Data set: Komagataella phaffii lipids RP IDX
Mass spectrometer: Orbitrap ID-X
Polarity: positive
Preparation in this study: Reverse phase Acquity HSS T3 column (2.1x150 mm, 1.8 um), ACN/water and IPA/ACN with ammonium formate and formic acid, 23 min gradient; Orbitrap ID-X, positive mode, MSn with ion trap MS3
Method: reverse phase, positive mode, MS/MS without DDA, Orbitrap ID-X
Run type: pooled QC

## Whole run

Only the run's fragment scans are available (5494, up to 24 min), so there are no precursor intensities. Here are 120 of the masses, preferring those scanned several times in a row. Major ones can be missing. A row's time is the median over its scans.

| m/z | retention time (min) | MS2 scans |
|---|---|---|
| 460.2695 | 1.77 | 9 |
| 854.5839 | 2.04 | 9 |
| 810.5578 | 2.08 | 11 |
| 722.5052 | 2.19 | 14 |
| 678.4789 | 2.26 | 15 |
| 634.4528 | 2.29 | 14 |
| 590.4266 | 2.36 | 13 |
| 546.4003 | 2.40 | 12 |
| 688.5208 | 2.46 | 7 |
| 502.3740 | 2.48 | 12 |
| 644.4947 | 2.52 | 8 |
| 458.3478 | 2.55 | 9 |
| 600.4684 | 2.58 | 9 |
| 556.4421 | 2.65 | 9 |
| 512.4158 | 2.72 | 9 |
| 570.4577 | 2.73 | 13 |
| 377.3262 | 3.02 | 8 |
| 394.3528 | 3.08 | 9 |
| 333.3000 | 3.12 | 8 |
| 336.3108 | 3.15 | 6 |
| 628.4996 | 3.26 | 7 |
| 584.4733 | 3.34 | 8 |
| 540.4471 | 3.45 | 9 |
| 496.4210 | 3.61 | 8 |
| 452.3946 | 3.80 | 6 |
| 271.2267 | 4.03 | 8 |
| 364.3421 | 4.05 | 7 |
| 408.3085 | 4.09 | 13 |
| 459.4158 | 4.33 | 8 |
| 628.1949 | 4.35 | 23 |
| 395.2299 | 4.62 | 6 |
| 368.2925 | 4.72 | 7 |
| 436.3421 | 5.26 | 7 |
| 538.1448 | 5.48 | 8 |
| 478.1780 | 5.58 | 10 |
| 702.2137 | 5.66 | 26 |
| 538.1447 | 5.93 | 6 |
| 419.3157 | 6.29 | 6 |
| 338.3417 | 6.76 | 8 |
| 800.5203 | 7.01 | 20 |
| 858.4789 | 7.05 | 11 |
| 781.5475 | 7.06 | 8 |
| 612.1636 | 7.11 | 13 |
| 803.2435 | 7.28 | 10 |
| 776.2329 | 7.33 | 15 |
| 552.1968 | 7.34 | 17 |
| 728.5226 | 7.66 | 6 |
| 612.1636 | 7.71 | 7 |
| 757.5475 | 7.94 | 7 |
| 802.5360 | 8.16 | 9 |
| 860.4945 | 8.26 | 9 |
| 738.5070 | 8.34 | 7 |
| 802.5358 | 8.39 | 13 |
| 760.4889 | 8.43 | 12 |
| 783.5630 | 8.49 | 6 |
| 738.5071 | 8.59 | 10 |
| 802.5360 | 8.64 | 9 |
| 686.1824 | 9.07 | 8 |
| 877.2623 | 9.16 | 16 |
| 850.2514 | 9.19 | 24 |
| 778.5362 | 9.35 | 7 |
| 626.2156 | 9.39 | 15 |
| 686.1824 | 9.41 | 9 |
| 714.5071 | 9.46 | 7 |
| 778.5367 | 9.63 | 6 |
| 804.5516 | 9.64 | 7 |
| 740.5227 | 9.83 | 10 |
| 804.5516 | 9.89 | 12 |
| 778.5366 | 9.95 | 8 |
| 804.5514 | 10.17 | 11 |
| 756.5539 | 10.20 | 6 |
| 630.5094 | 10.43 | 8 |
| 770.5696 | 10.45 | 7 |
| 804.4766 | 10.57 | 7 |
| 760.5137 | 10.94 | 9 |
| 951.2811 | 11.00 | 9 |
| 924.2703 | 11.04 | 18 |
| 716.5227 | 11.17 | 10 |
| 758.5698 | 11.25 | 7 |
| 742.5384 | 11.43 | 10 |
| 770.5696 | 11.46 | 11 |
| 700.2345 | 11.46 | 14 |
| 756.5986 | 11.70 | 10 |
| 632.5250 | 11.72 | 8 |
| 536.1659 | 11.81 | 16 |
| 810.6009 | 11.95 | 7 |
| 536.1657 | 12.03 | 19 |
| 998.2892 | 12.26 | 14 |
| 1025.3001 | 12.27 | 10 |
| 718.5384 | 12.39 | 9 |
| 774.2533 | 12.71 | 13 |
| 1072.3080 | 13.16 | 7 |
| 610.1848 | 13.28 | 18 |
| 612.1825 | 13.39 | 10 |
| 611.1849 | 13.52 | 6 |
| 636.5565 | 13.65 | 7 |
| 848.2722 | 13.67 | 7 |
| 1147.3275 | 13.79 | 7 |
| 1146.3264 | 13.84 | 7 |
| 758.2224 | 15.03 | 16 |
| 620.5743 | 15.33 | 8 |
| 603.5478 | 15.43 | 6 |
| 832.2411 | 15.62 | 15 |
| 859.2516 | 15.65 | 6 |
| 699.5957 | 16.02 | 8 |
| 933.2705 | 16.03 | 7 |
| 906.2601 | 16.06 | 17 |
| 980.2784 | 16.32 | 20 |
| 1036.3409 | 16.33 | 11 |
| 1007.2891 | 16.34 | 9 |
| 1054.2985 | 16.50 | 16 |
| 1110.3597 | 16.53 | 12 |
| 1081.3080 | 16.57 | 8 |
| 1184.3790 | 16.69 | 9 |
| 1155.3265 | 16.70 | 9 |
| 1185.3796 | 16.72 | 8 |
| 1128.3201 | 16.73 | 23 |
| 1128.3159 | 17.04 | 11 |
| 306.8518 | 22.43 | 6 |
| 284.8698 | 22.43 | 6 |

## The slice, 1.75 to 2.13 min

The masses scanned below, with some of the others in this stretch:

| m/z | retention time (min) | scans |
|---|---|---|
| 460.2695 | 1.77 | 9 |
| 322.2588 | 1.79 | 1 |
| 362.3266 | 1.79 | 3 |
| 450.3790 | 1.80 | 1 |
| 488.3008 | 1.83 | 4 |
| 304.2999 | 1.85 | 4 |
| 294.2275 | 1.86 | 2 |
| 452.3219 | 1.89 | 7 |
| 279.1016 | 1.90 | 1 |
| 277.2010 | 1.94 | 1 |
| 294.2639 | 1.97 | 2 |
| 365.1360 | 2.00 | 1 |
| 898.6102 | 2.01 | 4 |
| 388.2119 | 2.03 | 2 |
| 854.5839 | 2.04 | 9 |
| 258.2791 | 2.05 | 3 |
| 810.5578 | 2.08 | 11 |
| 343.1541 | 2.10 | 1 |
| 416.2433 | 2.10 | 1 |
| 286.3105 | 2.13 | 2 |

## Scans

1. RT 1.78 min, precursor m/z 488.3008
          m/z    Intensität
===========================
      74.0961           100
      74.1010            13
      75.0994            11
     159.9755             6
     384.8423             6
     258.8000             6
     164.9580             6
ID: Ion formula probably C28H42NO6+.
Peaks:
  m/z 74.0961 C4H12N+

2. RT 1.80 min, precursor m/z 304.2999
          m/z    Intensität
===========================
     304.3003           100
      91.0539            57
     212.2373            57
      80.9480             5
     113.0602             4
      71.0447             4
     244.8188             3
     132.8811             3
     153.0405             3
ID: Benzododecinium, CCCCCCCCCCCC[N+](C)(C)Cc1ccccc1 or a close isomer (C21H38N, [M]+).
Peaks:
  m/z 91.0539 C7H7+
  m/z 212.2373 C14H30N+ (C7H8 lost)
  m/z 304.3003 C21H38N+ (precursor)

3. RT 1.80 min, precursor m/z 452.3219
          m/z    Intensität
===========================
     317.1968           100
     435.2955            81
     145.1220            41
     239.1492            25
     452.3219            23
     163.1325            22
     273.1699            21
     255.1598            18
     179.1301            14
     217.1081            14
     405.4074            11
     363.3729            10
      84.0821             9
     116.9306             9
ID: Ion formula probably C22H46NO8+.
Peaks:
  m/z 145.1220 C8H17O2+
  m/z 163.1325 C8H19O3+
  m/z 179.1301 C11H17NO+•
  m/z 239.1492 C10H23O6+
  m/z 435.2955 C22H43O8+ (NH3 lost)
  m/z 452.3219 C22H46NO8+ (precursor)

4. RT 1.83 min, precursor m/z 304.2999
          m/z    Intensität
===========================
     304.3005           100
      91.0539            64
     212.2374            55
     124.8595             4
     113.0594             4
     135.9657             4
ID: Benzododecinium, CCCCCCCCCCCC[N+](C)(C)Cc1ccccc1 or a close isomer (C21H38N, [M]+).
Peaks:
  m/z 91.0539 C7H7+
  m/z 212.2374 C14H30N+ (C7H8 lost)
  m/z 304.3005 C21H38N+ (precursor)

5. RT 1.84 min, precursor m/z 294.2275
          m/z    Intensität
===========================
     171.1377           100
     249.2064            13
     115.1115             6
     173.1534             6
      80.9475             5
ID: Likely formula C14H28O5 ([M+NH4]+, ion C14H32NO5+). Much of the strong signal is not assigned to this ion.

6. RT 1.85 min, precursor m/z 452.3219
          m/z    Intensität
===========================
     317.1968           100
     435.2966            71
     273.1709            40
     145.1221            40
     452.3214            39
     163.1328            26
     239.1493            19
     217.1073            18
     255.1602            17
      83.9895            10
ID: Ion formula probably C22H46NO8+.

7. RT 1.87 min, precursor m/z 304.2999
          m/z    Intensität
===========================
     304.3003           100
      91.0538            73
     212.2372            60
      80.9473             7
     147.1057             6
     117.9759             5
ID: Benzododecinium, CCCCCCCCCCCC[N+](C)(C)Cc1ccccc1 or a close isomer (C21H38N, [M]+).
Peaks:
  m/z 91.0538 C7H7+
  m/z 212.2372 C14H30N+ (C7H8 lost)
  m/z 304.3003 C21H38N+ (precursor)

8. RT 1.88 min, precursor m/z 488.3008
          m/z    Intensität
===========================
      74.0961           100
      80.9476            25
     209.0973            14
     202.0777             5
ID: Ion formula probably C28H42NO6+.
Peaks:
  m/z 74.0961 C4H12N+

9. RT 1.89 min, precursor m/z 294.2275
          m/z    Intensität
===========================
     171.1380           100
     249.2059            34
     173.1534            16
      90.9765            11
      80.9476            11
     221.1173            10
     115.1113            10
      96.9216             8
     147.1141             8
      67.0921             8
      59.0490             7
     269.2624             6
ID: Ion formula probably C14H32NO5+. Another ion of the same compound would help confirm this. Much of the strong signal is not assigned to this ion.

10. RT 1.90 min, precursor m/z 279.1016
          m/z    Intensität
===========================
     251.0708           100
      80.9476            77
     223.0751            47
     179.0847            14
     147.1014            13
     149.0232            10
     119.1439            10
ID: Ion formula probably C18H15O3+.
Peaks:
  m/z 149.0232 C8H5O3+ (C10H10 lost)
  m/z 179.0847 C14H11+ (C4H4O3 lost)
  m/z 223.0751 C15H11O2+ (C3H4O lost)
  m/z 251.0708 C16H11O3+ (C2H4 lost)

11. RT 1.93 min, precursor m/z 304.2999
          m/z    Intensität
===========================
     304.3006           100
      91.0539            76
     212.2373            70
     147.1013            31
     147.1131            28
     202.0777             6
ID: Composition C21H38N+; not identified further. Likely class: Benzene and substituted derivatives.
Peaks:
  m/z 91.0539 C7H7+
  m/z 212.2373 C14H30N+ (C7H8 lost)
  m/z 304.3006 C21H38N+ (precursor)

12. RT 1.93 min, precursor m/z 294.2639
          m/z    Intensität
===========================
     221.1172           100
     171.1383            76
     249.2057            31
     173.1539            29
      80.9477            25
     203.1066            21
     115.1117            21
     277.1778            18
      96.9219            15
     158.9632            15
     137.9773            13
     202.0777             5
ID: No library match. No confident formula. Neutral losses: C2H7N to 249.2057.

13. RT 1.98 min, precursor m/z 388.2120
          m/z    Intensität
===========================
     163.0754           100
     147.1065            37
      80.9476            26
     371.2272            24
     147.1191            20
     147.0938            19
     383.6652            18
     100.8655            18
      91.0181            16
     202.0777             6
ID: Ion formula probably C22H30NO5+. Much of the strong signal is not assigned to this ion.

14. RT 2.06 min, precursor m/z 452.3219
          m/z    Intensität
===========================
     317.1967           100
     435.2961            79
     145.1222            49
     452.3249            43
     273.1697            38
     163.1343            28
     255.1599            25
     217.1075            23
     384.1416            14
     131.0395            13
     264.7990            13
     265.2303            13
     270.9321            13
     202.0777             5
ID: Ion formula probably C22H46NO8+. Much of the strong signal is not assigned to this ion.

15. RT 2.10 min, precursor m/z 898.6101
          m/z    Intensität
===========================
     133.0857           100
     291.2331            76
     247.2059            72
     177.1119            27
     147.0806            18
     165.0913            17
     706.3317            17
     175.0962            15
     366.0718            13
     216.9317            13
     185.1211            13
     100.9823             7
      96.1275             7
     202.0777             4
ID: Likely formula C45H84O16 ([M+NH4]+, ion C45H88NO16+).
Peaks:
  m/z 133.0857 C6H13O3+
  m/z 147.0806 C10H11O+
  m/z 165.0913 C10H13O2+
  m/z 175.0962 C8H15O4+
  m/z 177.1119 C8H17O4+
  m/z 247.2059 C17H27O+
Candidates for C45H84O16 [M+NH4]+, with the chance of each:
  CCCCCCCCCc1ccc(OCCOCCOCCOCCOCCOCCOCCOCCOCCOCCOCCOCCOCCOCCOCCO)cc1 0.48
  CCCCCCCCCc1ccccc1OCCOCCOCCOCCOCCOCCOCCOCCOCCOCCOCCOCCOCCOCCOCCO 0.04
  other 0.48

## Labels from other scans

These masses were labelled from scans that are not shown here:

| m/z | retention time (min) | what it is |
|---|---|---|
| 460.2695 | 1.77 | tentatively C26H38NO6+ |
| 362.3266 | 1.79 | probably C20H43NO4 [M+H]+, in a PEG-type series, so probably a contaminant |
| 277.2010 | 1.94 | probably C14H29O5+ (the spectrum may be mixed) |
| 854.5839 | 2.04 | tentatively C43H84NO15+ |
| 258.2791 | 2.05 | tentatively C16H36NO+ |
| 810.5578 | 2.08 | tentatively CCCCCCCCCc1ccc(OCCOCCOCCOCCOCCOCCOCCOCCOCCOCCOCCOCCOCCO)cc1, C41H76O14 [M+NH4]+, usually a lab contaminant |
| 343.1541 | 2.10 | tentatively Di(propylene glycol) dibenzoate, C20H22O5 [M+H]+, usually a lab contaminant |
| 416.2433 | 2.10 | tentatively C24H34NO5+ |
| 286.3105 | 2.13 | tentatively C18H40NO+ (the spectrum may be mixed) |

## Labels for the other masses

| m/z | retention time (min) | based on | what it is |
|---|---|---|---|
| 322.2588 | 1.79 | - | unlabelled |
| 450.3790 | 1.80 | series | likely a PEG-type polymer or detergent, in a series 44.026 Da apart in neutral mass |
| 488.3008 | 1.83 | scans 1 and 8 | tentatively C28H42NO6+ |
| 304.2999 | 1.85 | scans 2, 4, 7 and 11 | Benzododecinium or an isomer, C21H38N [M]+, usually a lab contaminant |
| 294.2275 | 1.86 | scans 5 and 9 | probably C14H28O5 [M+NH4]+ (the spectrum may be mixed) |
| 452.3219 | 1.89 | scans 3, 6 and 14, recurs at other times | tentatively C22H46NO8+ (perhaps background, or a peak's tail) |
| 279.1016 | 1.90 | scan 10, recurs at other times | tentatively C18H15O3+ (perhaps background, or a peak's tail) |
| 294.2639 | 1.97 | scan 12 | unlabelled |
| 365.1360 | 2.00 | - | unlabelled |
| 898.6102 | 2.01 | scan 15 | probably C45H84O16 [M+NH4]+ |
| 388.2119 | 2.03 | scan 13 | tentatively C22H30NO5+ (the spectrum may be mixed) |